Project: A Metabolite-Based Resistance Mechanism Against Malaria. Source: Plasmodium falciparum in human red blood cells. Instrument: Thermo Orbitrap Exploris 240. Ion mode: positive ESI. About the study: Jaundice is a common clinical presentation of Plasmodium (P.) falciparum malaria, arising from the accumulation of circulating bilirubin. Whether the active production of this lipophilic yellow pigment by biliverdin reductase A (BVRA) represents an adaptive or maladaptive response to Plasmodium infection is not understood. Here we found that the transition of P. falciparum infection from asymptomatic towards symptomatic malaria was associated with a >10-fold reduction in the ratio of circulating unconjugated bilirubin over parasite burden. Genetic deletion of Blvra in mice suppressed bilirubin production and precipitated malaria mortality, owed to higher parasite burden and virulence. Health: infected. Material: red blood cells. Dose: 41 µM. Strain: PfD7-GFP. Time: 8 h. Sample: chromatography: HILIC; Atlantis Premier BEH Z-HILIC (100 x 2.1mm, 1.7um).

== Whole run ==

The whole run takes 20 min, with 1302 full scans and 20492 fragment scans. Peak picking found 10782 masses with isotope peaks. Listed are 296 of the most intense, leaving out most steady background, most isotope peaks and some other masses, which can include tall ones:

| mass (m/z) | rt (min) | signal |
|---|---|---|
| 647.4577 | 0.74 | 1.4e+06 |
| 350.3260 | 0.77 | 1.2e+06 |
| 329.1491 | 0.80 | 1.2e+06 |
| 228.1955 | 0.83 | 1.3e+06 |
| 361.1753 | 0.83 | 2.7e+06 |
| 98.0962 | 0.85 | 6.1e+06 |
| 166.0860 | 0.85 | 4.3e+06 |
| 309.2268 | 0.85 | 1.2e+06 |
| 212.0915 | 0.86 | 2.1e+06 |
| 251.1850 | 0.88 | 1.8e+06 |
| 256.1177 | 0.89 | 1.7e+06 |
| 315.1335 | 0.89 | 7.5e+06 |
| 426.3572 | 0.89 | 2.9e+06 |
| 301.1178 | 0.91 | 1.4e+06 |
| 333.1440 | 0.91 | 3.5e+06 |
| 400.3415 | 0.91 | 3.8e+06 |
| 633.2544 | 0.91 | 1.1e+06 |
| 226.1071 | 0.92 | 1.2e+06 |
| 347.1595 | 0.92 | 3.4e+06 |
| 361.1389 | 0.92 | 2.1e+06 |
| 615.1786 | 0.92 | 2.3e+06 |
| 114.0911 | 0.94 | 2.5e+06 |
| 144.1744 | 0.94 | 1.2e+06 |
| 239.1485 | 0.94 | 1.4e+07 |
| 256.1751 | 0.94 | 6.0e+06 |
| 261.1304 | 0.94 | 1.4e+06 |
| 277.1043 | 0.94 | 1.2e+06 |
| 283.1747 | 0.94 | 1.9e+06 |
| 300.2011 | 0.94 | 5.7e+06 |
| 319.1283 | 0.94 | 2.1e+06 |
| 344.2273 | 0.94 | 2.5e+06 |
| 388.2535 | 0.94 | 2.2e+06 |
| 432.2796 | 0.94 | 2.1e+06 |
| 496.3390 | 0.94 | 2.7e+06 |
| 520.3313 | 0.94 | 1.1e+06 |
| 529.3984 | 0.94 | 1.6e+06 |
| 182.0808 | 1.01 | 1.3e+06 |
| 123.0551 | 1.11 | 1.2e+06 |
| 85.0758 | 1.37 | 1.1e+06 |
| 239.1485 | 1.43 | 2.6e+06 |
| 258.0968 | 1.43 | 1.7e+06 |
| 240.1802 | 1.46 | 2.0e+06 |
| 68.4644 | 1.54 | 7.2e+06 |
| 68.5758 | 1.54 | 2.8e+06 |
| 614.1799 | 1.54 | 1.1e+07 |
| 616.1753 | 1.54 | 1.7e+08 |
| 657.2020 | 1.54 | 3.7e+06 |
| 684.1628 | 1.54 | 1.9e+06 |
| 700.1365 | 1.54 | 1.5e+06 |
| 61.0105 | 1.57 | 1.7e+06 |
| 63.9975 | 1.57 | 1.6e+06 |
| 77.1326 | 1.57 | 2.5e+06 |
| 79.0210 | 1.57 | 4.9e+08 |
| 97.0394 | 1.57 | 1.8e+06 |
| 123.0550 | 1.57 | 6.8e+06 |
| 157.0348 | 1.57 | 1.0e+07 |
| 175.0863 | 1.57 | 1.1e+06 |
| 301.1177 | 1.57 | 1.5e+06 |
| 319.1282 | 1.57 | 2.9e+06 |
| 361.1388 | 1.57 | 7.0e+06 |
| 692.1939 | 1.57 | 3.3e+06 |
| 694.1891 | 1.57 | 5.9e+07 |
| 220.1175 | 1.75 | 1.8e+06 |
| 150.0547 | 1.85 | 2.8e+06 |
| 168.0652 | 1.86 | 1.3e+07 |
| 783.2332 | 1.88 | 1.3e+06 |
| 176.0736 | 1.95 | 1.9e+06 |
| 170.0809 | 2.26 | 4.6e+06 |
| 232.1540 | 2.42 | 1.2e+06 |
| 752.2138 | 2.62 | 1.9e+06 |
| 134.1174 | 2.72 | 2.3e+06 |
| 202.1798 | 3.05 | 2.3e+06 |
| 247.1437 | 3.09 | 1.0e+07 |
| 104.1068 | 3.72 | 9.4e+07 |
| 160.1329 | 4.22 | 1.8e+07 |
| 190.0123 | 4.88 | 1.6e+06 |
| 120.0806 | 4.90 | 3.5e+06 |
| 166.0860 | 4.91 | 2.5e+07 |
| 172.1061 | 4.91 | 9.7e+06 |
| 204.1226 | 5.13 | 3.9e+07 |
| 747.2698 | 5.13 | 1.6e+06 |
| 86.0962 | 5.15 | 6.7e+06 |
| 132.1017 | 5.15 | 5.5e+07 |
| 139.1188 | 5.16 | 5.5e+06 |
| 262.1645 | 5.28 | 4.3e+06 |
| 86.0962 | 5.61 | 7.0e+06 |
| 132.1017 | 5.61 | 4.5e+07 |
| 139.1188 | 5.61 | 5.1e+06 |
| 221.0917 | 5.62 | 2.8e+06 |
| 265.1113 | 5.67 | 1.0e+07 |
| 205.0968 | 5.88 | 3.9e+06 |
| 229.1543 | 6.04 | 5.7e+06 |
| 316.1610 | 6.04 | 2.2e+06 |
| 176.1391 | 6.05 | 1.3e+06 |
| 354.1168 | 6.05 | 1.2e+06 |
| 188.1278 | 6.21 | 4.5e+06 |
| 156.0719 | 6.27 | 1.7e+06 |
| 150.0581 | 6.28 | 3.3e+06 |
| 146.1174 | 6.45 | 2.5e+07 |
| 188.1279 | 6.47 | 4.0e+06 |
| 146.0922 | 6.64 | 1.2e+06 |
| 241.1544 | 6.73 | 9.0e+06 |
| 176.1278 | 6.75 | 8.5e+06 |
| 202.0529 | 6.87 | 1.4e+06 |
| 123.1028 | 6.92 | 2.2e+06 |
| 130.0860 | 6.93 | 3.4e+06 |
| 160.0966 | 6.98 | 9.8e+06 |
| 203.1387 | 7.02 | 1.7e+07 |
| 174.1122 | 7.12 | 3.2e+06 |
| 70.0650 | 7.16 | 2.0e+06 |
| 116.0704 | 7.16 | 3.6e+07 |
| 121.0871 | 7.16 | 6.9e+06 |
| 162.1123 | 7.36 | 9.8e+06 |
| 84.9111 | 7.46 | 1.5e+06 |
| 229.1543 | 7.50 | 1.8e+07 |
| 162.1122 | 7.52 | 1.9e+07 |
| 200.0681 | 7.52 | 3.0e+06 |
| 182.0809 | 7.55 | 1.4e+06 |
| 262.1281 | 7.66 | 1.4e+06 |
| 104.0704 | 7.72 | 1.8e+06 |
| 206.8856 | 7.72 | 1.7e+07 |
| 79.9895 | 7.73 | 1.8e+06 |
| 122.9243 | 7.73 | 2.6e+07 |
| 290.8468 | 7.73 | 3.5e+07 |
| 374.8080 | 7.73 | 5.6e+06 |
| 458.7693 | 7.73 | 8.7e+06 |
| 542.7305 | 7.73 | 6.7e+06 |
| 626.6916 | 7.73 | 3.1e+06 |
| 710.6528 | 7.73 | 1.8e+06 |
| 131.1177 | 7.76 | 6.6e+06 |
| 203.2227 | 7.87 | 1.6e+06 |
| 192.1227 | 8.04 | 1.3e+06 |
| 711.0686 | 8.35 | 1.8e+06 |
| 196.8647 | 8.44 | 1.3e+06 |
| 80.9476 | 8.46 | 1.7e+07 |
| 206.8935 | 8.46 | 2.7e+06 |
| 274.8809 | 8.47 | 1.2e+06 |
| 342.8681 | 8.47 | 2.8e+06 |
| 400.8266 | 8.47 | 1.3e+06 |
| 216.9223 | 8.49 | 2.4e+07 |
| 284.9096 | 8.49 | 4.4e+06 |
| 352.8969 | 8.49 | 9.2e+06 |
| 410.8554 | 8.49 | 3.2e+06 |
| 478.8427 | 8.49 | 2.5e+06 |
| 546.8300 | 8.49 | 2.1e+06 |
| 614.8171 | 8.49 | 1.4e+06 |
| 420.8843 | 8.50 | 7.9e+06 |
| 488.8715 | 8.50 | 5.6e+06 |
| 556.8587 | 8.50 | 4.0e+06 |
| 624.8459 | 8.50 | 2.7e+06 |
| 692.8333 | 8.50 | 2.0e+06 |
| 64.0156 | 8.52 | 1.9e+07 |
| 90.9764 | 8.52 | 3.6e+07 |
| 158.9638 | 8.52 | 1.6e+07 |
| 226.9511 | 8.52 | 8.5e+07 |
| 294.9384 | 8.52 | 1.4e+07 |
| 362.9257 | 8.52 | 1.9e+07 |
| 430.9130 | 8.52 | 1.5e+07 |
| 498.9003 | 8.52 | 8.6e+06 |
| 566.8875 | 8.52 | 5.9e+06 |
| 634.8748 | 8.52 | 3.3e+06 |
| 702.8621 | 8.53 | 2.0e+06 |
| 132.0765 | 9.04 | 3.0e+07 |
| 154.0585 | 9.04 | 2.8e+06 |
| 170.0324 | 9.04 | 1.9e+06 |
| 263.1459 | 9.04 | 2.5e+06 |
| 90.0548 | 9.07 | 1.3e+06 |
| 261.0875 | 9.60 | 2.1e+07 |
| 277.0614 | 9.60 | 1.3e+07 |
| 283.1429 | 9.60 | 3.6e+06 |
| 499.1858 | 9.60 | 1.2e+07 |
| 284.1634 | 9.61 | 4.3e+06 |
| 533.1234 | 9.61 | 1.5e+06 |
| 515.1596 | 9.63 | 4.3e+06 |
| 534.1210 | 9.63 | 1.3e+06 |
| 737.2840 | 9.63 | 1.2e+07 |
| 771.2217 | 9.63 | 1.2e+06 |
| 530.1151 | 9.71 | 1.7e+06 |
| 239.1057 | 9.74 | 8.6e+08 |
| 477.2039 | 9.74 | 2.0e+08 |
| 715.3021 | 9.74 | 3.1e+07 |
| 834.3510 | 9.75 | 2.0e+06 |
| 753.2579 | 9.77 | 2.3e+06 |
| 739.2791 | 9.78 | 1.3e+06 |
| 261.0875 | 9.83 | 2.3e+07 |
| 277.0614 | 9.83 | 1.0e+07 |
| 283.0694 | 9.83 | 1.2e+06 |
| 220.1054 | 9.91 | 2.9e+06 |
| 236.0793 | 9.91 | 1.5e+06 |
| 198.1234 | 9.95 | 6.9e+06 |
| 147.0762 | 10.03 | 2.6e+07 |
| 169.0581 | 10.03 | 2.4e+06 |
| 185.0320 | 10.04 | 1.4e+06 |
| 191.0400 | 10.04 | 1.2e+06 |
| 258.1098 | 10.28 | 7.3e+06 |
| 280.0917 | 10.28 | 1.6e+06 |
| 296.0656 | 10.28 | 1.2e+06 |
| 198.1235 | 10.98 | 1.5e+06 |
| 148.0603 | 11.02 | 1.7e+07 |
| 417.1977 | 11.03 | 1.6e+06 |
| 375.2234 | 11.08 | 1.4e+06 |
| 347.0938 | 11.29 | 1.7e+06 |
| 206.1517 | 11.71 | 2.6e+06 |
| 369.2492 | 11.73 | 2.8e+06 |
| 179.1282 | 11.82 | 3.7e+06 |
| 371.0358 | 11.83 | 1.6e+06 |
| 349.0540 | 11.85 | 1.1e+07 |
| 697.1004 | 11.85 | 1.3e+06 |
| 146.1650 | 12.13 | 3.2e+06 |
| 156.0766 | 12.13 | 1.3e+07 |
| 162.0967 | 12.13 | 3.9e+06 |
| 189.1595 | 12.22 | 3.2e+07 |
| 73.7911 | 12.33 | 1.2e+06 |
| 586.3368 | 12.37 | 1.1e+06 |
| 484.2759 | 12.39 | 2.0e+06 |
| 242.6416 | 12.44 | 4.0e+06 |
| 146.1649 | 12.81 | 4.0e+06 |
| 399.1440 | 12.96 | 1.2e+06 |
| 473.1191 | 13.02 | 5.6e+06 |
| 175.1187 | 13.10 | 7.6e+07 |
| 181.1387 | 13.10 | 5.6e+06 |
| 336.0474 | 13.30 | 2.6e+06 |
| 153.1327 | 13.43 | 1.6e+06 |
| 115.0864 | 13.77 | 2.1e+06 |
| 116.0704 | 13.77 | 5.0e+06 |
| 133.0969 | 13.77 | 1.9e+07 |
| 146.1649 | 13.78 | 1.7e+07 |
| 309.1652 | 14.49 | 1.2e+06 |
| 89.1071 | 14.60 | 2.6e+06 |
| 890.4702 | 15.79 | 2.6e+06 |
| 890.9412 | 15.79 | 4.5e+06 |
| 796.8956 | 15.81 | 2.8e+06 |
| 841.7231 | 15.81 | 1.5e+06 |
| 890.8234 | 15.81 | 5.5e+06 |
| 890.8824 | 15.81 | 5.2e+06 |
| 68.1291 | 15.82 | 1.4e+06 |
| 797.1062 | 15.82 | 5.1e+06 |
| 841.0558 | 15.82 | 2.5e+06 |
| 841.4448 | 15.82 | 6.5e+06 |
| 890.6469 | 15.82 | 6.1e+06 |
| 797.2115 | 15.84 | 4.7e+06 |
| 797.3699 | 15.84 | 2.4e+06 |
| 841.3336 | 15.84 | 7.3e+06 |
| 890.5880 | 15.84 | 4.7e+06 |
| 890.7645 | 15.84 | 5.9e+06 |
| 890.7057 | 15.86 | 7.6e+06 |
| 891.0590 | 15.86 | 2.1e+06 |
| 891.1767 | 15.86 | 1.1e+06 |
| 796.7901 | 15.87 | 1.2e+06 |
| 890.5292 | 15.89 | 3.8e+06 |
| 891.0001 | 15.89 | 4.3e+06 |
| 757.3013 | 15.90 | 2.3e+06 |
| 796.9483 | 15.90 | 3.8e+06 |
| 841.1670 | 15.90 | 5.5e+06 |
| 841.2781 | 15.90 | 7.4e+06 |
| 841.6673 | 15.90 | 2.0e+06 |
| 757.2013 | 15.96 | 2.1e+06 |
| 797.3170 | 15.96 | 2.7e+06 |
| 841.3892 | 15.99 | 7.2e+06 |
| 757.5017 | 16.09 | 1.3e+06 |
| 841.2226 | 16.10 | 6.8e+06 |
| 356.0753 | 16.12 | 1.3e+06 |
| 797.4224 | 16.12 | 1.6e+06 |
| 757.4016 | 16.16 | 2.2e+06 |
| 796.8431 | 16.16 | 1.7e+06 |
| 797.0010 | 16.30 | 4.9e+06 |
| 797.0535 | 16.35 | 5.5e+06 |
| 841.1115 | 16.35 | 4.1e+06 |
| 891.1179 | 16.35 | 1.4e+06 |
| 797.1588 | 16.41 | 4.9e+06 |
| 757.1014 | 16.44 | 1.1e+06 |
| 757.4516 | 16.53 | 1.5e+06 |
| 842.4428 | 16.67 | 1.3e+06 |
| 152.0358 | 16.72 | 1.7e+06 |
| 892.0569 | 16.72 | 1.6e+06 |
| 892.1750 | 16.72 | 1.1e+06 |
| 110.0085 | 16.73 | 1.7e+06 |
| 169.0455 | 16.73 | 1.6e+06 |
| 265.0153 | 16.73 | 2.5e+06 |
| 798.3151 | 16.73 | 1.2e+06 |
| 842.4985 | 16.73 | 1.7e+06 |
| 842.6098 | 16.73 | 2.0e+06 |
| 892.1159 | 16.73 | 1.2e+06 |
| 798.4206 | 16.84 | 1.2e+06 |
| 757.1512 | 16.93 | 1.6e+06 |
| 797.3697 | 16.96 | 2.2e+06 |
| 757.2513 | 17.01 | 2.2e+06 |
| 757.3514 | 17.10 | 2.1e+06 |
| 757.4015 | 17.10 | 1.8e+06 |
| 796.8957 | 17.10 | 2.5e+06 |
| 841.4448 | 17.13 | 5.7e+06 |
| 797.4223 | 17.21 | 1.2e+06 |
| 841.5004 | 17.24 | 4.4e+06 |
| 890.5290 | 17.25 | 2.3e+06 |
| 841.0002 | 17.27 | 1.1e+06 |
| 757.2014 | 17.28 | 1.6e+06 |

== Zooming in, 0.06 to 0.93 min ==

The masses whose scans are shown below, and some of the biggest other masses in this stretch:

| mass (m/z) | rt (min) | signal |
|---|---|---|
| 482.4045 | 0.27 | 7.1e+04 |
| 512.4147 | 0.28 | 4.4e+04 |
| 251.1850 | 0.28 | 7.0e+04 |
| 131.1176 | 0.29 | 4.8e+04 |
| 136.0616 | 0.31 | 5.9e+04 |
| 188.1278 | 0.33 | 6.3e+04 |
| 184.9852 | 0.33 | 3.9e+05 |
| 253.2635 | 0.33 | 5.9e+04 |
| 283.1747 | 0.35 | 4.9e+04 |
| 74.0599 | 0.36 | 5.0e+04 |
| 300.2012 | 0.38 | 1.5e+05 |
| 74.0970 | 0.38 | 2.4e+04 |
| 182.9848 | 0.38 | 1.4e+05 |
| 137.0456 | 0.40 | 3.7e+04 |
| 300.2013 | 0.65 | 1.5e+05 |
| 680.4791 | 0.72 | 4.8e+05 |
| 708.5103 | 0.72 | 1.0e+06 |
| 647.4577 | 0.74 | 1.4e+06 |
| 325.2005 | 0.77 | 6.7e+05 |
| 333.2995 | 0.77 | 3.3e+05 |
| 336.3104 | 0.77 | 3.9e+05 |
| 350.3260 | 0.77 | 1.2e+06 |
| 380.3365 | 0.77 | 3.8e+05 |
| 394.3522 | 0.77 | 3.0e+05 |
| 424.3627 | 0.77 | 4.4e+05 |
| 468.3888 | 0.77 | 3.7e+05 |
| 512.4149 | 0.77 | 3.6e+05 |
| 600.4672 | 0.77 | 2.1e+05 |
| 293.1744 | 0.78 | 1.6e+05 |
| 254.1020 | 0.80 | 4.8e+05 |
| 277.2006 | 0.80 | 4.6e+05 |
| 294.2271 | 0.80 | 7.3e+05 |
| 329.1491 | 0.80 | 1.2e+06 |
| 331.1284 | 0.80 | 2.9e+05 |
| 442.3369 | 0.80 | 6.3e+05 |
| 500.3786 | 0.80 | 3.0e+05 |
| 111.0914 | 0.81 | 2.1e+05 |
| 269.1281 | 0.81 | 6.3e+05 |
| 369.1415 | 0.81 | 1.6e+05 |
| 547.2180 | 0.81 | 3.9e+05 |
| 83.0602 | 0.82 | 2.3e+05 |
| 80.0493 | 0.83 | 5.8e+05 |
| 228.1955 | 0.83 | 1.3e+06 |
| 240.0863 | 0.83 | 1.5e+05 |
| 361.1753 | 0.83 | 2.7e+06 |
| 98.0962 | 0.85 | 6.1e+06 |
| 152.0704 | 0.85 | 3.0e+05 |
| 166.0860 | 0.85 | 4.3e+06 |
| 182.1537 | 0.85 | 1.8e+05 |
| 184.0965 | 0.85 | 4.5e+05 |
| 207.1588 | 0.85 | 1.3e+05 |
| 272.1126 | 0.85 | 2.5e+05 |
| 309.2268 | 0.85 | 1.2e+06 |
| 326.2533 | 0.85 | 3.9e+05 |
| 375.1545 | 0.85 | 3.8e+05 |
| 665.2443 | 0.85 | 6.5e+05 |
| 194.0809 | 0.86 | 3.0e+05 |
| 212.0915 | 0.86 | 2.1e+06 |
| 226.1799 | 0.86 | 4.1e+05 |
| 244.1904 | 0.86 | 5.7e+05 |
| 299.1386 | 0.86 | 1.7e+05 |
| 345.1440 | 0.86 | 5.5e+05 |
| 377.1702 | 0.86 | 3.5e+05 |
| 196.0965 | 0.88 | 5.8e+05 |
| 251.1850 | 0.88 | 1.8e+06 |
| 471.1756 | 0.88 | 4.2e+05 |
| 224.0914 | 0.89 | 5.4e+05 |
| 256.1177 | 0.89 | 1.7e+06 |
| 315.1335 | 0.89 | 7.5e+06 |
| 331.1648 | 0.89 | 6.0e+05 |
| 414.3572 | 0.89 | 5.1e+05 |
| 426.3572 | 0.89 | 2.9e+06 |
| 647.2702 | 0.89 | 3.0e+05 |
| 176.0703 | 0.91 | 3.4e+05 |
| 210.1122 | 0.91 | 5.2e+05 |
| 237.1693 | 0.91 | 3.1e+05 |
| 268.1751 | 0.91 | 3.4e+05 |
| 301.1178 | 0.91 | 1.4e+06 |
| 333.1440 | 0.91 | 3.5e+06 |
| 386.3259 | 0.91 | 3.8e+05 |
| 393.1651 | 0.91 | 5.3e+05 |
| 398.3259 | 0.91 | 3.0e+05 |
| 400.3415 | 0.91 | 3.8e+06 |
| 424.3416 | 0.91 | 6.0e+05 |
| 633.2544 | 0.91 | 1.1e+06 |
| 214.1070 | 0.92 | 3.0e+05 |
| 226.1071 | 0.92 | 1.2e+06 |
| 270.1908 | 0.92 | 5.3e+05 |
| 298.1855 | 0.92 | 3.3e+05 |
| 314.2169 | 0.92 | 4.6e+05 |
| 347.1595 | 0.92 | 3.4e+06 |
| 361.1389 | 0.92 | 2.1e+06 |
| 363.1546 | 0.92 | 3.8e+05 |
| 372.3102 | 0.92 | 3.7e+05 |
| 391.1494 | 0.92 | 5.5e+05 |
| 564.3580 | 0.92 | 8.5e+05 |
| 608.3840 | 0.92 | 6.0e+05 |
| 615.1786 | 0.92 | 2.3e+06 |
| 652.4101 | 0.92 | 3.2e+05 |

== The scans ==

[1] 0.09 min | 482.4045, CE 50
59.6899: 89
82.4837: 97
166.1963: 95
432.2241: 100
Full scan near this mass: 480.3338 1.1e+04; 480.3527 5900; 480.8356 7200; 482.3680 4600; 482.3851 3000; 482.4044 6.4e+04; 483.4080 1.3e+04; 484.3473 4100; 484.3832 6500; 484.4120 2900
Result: Best ion formula, uncertain: C25H56NO7+. A better scan would help confirm this. Much of the strong signal is not assigned to this ion.

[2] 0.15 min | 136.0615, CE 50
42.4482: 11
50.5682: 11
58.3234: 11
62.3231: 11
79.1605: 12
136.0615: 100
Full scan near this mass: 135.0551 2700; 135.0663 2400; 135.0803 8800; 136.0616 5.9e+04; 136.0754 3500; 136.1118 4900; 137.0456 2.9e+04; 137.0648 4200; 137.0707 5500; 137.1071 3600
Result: The ion is C5H6N5+. A better scan would help confirm this.

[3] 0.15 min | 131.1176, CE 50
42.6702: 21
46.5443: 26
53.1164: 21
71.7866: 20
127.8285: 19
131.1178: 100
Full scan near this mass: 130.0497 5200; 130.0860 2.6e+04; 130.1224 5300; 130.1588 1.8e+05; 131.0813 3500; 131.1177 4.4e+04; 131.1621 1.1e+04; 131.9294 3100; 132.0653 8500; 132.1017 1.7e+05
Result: The ion is C6H15N2O+. A better scan would help confirm this.

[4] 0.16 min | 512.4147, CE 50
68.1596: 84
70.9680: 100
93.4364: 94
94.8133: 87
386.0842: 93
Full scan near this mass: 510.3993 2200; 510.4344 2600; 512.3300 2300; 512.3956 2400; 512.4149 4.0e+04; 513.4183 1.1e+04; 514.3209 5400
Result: Best ion formula, uncertain: C26H58NO8+. A better scan would help confirm this. Much of the strong signal is not assigned to this ion.

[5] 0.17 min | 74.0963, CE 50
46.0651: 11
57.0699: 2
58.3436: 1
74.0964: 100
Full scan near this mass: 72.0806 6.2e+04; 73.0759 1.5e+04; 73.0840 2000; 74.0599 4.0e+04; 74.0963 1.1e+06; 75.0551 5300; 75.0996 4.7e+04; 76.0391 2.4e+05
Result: The ion is C4H12N+. Class: Organonitrogen compounds. Possibly formed in the source.
Peaks: 46.0651: C2H8N+ (C2H4 lost); 57.0699: C4H9+ (NH3 lost); 74.0964: C4H12N+ (precursor)

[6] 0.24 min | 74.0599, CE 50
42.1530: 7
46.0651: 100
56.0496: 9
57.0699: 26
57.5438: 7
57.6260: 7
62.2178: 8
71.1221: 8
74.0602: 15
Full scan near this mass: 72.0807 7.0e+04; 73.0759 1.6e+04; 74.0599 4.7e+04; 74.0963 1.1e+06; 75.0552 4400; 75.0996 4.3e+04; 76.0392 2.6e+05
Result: Ion C3H8NO+, likely [M+H]+ of C3H7NO; structure open. The spectrum may be mixed.
Peaks: 46.0651: C2H8N+ (CO lost); 56.0496: C3H6N+ (H2O lost); 74.0602: C3H8NO+ (precursor)
Structure candidates for C3H7NO [M+H]+, most likely first: Dimethylformamide, CN(C)C=O 0.49; N-Methylacetamide, CNC(C)=O 0.11; other 0.40

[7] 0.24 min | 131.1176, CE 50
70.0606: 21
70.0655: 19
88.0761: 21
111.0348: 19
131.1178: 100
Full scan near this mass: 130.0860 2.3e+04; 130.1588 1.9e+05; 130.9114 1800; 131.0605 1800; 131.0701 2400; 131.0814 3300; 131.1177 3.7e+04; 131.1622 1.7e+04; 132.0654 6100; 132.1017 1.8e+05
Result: Ion C6H15N2O+, likely [M+H]+ of C6H14N2O; structure open.
Peaks: 70.0655: C4H8N+ (C2H7NO lost); 88.0761: C4H10NO+ (C2H5N lost); 131.1178: C6H15N2O+ (precursor)
Structure candidates for C6H14N2O [M+H]+, most likely first: C=CN(CCO)N(C)C (in silico) 0.07; 1-Piperazineethanol, OCCN1CCNCC1 0.04; other 0.89

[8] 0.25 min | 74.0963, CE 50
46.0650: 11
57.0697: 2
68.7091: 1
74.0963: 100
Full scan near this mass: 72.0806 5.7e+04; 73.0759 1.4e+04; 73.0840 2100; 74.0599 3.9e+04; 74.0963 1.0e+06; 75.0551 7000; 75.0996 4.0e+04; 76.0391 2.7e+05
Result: The ion is C4H12N+. Class: Organonitrogen compounds. Possibly formed in the source.
Peaks: 46.0650: C2H8N+ (C2H4 lost); 57.0697: C4H9+ (NH3 lost); 74.0963: C4H12N+ (precursor)

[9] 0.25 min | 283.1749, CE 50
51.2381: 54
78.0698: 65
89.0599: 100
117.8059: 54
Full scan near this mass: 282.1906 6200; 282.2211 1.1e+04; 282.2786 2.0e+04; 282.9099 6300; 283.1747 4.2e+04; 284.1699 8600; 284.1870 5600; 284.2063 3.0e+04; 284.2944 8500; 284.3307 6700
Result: The ion is C12H27O7+. A better scan would help confirm this. Much of the strong signal is not assigned to this ion.

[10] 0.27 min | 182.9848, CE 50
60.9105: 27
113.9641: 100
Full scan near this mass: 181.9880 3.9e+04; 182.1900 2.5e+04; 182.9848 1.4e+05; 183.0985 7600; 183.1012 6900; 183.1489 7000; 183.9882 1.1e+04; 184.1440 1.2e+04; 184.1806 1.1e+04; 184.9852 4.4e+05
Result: Reads as inorganic or metal-containing ion. A better scan would help confirm this.

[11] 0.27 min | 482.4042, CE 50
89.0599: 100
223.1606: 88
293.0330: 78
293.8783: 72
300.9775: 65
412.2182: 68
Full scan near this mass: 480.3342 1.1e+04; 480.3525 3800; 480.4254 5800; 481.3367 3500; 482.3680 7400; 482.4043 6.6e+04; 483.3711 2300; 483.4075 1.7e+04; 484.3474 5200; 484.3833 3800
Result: The ion is C25H56NO7+. A better scan would help confirm this. Much of the strong signal is not assigned to this ion.

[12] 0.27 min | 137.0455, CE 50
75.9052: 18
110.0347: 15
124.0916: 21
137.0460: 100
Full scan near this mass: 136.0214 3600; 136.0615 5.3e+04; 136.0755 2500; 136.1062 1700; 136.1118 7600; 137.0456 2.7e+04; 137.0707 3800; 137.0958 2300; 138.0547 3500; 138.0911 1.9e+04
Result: Best ion formula, uncertain: C5H5N4O+.

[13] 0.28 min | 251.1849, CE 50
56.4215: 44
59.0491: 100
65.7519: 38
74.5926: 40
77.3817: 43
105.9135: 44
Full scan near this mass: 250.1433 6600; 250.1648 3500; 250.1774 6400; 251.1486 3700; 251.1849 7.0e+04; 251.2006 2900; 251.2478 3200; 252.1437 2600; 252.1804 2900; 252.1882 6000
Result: The ion is C12H27O5+. A better scan would help confirm this. Much of the strong signal is not assigned to this ion.

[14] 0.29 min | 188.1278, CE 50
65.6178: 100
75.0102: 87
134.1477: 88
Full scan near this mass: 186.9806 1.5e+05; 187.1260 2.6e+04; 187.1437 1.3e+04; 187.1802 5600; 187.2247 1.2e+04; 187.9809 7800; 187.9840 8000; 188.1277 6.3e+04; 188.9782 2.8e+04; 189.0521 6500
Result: The ion is C9H18NO3+. This ion alone may not settle the call. Much of the strong signal is not assigned to this ion.

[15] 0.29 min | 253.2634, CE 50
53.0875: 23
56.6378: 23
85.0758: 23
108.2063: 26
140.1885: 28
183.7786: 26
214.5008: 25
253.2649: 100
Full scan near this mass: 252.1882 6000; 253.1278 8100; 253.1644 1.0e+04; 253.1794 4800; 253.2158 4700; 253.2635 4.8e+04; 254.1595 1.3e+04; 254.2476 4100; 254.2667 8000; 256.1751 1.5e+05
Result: The ion is C16H33N2+. A better scan would help confirm this. Much of the strong signal is not assigned to this ion.

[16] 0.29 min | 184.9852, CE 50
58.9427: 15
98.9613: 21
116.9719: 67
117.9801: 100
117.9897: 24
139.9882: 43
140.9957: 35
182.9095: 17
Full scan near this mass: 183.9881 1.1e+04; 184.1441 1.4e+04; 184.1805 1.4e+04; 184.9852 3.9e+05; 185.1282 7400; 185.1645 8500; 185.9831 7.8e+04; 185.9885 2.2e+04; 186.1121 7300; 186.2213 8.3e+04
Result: Reads as inorganic or metal-containing ion.

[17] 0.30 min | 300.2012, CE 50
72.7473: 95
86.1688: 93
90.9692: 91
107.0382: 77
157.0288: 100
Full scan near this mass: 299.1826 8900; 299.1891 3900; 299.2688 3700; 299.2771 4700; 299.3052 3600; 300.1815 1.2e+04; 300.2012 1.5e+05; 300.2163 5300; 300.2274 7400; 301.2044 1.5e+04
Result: The ion is C12H30NO7+. A better scan would help confirm this. Much of the strong signal is not assigned to this ion.

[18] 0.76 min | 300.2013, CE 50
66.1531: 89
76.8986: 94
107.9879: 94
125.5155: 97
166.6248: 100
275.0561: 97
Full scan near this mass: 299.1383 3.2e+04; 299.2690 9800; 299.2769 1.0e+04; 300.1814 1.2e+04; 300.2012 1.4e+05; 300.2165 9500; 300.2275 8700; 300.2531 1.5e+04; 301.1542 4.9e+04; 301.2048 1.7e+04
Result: Best ion formula, uncertain: C12H30NO7+. A better scan would help confirm this. Much of the strong signal is not assigned to this ion.

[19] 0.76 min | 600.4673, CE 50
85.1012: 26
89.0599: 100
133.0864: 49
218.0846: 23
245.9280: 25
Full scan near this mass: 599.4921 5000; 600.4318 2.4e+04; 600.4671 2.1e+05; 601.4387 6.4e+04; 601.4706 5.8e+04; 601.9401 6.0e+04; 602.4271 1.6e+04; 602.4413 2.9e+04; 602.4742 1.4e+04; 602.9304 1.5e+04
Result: Tentatively Polidocanol, CCCCCCCCCCCCOCCOCCOCCOCCOCCOCCOCCOCCOCCO or a related isomer (C30H62O10, [M+NH4]+). Class: Organooxygen compounds.
Peaks: 85.1012: C6H13+; 89.0599: C4H9O2+; 133.0864: C6H13O3+

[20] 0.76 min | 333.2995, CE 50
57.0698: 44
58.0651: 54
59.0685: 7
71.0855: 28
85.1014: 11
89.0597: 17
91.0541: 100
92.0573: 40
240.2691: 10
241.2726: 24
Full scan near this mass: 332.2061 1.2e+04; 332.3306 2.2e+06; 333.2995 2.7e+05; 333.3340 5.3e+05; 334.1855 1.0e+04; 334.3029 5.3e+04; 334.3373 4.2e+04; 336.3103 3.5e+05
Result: Tentatively 2-[2-(2-tridecoxyethoxy)ethoxy]ethanol, CCCCCCCCCCCCCOCCOCCOCCO or a related isomer (C19H40O4, [M+H]+). The spectrum may be mixed.
Peaks: 57.0698: C4H9+; 71.0855: C5H11+; 85.1014: C6H13+; 91.0541: C7H7+

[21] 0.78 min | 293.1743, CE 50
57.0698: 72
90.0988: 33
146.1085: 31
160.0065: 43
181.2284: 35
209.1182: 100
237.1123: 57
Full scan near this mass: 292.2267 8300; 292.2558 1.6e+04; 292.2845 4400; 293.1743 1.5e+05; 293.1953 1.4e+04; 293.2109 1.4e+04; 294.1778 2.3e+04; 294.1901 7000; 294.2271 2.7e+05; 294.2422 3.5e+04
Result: Best ion formula, uncertain: C17H25O4+.

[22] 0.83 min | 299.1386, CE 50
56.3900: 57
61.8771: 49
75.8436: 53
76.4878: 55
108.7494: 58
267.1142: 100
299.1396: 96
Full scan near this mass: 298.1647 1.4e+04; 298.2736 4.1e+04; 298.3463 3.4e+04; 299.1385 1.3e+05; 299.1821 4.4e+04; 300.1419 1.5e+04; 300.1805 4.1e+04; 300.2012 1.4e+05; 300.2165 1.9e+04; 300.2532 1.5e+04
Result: Best ion formula, uncertain: C17H19N2O3+. A better scan would help confirm this. Much of the strong signal is not assigned to this ion.

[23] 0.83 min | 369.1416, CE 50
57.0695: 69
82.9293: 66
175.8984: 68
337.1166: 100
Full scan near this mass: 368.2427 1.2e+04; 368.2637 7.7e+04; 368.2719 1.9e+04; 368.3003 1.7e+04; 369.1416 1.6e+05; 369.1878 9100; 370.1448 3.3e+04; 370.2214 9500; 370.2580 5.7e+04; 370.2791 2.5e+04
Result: Ion C18H22N2NaO5+, likely [M+Na]+ of C18H22N2O5; structure open. This ion alone may not settle the call.
Peaks: 57.0695: C4H9+; 337.1166: C17H18N2NaO4+ (CH4O lost)

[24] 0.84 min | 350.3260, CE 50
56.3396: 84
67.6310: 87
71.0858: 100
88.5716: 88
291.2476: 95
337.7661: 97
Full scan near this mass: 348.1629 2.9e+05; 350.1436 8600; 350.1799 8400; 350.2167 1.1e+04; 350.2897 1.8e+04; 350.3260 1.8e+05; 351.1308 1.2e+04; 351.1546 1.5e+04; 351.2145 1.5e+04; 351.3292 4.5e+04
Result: Best ion formula, uncertain: C19H44NO4+. A better scan would help confirm this. Much of the strong signal is not assigned to this ion.

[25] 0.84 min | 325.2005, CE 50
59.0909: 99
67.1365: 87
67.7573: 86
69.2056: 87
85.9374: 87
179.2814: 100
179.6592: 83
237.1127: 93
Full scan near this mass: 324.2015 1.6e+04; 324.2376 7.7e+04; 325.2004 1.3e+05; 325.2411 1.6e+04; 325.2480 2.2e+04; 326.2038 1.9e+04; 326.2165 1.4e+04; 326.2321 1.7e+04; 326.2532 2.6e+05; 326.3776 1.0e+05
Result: Best ion formula, uncertain: C18H29O5+. A better scan would help confirm this. Much of the strong signal is not assigned to this ion.

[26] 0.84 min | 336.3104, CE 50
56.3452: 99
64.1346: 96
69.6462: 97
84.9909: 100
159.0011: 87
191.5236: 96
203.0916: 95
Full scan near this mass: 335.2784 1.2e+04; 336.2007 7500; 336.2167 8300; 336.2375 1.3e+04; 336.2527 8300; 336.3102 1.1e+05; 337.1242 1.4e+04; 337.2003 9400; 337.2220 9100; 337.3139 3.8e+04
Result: The ion is C18H42NO4+. A better scan would help confirm this. Much of the strong signal is not assigned to this ion.

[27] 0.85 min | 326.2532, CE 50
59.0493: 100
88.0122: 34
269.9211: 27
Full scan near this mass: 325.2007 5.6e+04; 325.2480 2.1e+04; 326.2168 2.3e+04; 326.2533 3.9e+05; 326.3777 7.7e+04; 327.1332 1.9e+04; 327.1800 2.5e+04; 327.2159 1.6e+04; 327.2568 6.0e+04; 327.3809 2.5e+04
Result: Best ion formula, uncertain: C15H36NO6+.
Peaks: 59.0493: C3H7O+

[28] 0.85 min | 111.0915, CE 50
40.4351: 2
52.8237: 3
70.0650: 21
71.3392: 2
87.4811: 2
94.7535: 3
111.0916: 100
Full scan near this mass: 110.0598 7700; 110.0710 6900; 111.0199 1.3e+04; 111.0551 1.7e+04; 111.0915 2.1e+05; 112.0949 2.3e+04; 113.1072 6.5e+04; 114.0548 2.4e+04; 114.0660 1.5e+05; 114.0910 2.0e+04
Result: The ion is C6H11N2+. A better scan would help confirm this.
Peaks: 70.0650: C4H8N+ (C2H3N lost); 111.0916: C6H11N2+ (precursor)

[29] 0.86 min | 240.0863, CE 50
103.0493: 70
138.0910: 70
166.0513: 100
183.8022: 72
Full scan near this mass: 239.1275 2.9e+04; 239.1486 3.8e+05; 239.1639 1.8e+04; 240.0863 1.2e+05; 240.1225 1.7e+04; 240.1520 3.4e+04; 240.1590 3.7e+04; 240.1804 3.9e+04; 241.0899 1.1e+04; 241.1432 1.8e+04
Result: Best ion formula, uncertain: C11H14NO5+. A better scan would help confirm this. The spectrum may be mixed.

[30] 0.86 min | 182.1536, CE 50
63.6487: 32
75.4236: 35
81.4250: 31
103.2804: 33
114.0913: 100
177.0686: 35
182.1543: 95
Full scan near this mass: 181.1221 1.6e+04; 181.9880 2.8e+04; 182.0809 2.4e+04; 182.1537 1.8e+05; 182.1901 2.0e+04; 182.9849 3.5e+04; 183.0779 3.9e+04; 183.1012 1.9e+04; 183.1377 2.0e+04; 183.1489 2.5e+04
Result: The ion is C11H20NO+. A better scan would help confirm this.

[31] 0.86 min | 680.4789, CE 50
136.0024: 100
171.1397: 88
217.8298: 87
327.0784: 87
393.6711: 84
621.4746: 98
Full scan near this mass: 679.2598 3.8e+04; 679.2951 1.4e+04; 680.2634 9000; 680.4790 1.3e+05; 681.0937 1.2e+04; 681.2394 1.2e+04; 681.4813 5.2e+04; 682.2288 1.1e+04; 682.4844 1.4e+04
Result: The ion is C42H67NO4P+. A better scan would help confirm this.

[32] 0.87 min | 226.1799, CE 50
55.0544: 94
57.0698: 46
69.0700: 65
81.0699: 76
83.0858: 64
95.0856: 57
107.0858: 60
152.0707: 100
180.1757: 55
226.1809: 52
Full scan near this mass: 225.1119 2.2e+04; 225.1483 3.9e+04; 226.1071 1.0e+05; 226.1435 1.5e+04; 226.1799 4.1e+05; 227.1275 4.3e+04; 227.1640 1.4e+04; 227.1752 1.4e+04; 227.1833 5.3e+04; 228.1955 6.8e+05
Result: Best ion formula, uncertain: C13H24NO2+.
Peaks: 55.0544: C4H7+; 57.0698: C4H9+; 69.0700: C5H9+; 81.0699: C6H9+; 83.0858: C6H11+; 95.0856: C7H11+; 107.0858: C8H11+; 226.1809: C13H24NO2+ (precursor)

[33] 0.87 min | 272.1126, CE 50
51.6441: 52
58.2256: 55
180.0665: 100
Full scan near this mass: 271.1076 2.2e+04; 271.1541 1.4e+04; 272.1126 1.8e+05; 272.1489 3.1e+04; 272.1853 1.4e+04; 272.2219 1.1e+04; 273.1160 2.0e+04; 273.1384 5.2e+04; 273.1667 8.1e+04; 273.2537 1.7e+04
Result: The ion is C12H18NO6+. A better scan would help confirm this. Much of the strong signal is not assigned to this ion.

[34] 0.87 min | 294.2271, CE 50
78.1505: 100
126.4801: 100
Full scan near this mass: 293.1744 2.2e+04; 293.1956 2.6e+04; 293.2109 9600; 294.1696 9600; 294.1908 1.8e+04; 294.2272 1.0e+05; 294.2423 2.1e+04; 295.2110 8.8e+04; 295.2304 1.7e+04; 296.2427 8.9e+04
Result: The ion is C14H32NO5+. A better scan would help confirm this. Much of the strong signal is not assigned to this ion.

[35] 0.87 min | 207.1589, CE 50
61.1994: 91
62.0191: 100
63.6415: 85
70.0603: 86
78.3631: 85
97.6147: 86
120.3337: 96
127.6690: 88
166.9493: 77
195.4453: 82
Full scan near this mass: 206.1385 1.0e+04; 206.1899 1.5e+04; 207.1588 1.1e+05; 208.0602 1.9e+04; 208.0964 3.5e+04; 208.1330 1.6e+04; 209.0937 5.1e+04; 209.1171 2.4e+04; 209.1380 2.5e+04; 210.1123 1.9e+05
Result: Best ion formula, uncertain: C10H23O4+. Much of the strong signal is not assigned to this ion.

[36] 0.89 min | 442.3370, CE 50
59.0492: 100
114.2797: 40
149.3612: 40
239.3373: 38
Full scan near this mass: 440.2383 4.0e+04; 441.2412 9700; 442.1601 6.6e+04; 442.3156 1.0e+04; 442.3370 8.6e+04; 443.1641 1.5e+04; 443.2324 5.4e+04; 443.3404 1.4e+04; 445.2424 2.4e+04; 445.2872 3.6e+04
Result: Best ion formula, uncertain: C21H48NO8+. A better scan would help confirm this. Much of the strong signal is not assigned to this ion.

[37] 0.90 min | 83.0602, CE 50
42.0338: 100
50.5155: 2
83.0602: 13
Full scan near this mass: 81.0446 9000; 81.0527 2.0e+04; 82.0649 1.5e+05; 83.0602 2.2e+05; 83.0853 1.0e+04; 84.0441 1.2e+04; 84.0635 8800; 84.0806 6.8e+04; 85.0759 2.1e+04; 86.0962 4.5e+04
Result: The ion is C4H7N2+. A better scan would help confirm this.
Peaks: 42.0338: C2H4N+ (C2H3N lost); 83.0602: C4H7N2+ (precursor)

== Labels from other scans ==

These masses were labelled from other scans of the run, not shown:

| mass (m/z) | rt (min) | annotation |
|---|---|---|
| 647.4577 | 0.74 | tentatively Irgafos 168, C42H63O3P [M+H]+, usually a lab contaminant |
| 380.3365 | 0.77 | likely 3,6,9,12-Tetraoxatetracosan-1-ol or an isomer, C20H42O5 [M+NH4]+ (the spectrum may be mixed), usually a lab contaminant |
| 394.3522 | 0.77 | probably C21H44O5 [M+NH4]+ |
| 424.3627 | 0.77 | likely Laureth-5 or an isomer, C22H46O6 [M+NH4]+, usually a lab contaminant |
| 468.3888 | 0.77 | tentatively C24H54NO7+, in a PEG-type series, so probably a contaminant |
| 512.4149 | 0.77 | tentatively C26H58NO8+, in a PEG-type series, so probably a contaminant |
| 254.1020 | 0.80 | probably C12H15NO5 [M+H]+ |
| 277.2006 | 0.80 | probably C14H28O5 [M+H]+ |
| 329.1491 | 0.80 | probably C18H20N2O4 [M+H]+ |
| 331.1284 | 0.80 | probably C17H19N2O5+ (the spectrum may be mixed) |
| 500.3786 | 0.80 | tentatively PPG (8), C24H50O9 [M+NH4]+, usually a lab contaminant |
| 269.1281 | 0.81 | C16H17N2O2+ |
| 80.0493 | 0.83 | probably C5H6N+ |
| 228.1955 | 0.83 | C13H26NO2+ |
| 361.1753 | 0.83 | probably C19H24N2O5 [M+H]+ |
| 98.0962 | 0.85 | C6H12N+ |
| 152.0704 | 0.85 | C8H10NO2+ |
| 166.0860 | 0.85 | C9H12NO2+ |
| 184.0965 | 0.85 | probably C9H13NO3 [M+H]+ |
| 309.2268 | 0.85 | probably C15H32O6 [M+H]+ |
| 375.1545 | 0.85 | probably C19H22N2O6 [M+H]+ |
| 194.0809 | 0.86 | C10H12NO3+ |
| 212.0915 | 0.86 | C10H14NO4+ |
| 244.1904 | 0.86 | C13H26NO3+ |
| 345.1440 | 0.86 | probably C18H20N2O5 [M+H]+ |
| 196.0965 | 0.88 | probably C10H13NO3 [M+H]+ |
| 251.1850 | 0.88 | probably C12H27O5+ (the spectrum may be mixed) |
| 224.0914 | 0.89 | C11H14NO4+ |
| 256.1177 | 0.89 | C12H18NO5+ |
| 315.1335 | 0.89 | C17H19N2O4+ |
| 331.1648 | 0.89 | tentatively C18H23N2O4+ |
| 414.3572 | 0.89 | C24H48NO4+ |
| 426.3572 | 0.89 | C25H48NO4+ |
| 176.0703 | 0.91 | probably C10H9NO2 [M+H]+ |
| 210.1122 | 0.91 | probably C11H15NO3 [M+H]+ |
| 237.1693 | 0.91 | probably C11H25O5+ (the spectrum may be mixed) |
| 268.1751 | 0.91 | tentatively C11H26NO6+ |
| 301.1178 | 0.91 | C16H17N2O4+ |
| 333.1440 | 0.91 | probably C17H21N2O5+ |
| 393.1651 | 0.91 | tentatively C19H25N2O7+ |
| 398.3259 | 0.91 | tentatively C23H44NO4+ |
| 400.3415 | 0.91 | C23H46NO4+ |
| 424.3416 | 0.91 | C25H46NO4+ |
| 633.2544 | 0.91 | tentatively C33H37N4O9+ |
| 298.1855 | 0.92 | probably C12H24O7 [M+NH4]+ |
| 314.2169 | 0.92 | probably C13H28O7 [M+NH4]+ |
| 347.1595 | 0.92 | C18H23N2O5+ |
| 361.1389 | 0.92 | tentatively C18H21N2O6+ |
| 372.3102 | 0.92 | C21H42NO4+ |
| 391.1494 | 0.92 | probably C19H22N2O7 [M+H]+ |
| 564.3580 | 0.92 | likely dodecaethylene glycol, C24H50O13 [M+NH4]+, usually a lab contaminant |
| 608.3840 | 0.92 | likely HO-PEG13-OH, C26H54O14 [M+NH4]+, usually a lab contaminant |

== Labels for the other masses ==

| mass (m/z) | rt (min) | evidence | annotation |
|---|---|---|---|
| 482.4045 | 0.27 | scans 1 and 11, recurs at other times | tentatively C25H56NO7+ (the spectrum may be mixed) (perhaps background, or a peak's tail) |
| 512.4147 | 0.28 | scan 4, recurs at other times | tentatively C26H58NO8+ (the spectrum may be mixed) (perhaps background, or a peak's tail) |
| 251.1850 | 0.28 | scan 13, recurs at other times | probably C12H27O5+ (the spectrum may be mixed) (perhaps background, or a peak's tail) |
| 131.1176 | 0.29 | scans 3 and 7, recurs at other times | probably C6H14N2O [M+H]+ (perhaps background, or a peak's tail) |
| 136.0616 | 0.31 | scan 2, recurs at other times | probably C5H6N5+ (perhaps background, or a peak's tail) |
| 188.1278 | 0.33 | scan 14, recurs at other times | probably C9H18NO3+ (the spectrum may be mixed) (perhaps background, or a peak's tail) |
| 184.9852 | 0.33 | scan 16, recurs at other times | probably an inorganic or metal-containing ion (perhaps background, or a peak's tail) |
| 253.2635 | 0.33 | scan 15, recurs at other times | probably C16H33N2+ (the spectrum may be mixed) (perhaps background, or a peak's tail) |
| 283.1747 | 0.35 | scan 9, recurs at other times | probably C12H27O7+ (the spectrum may be mixed) (perhaps background, or a peak's tail) |
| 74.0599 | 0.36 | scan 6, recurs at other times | probably C3H7NO [M+H]+ (the spectrum may be mixed) (perhaps background, or a peak's tail) |
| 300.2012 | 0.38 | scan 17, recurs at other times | probably C12H30NO7+ (the spectrum may be mixed) (perhaps background, or a peak's tail) |
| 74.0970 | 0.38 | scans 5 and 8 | C4H12N+ |
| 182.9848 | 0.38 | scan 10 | probably an inorganic or metal-containing ion |
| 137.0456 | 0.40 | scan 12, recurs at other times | tentatively C5H5N4O+ (perhaps background, or a peak's tail) |
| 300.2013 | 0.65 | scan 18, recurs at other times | tentatively C12H30NO7+ (the spectrum may be mixed) (perhaps background, or a peak's tail) |
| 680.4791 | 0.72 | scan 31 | probably C42H67NO4P+ |
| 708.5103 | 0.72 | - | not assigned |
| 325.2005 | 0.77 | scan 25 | tentatively C18H29O5+ (the spectrum may be mixed) |
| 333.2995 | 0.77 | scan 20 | tentatively 2-[2-(2-tridecoxyethoxy)ethoxy]ethanol or an isomer, C19H40O4 [M+H]+ (the spectrum may be mixed), usually a lab contaminant |
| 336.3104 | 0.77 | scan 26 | probably C18H42NO4+ (the spectrum may be mixed), in a PEG-type series, so probably a contaminant |
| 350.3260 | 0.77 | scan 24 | tentatively C19H44NO4+ (the spectrum may be mixed) |
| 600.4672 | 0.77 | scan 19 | tentatively Polidocanol or an isomer, C30H62O10 [M+NH4]+, usually a lab contaminant |
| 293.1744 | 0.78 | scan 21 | tentatively C17H25O4+ |
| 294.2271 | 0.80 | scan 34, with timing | probably [M+NH4]+ of the molecule that gives 277.2006 (C14H28O5) |
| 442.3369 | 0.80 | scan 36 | tentatively C21H48NO8+ (the spectrum may be mixed) |
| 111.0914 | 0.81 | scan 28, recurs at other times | probably C6H11N2+ (perhaps background, or a peak's tail) |
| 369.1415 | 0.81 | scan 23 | probably C18H22N2O5 [M+Na]+ |
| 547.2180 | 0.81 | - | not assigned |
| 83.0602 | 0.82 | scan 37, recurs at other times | probably C4H7N2+ (perhaps background, or a peak's tail) |
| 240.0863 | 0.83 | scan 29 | tentatively C11H14NO5+ (the spectrum may be mixed) |
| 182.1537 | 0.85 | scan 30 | probably C11H20NO+ |
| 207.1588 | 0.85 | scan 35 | tentatively C10H23O4+ (the spectrum may be mixed) |
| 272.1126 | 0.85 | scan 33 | probably C12H18NO6+ (the spectrum may be mixed) |
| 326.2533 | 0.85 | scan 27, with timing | probably [M+NH4]+ of the molecule that gives 309.2268 (C15H32O6) |
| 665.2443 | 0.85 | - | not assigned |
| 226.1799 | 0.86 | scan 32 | tentatively C13H24NO2+ |
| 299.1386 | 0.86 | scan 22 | tentatively C17H19N2O3+ (the spectrum may be mixed) |
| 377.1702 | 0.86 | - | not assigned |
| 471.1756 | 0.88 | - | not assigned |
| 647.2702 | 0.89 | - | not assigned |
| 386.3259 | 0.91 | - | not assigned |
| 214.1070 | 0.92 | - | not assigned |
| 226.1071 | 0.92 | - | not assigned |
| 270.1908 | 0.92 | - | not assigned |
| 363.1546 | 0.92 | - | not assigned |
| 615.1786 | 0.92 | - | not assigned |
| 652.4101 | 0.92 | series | probably a PEG-type polymer or detergent, in a series 44.026 Da apart in neutral mass |

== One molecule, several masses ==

- At 0.80 min, 2 masses probably come from one molecule, C14H28O5: 277.2006 [M+H]+ and 294.2271 [M+NH4]+.
- At 0.85 min, 2 masses probably come from one molecule, C15H32O6: 309.2268 [M+H]+ and 326.2533 [M+NH4]+.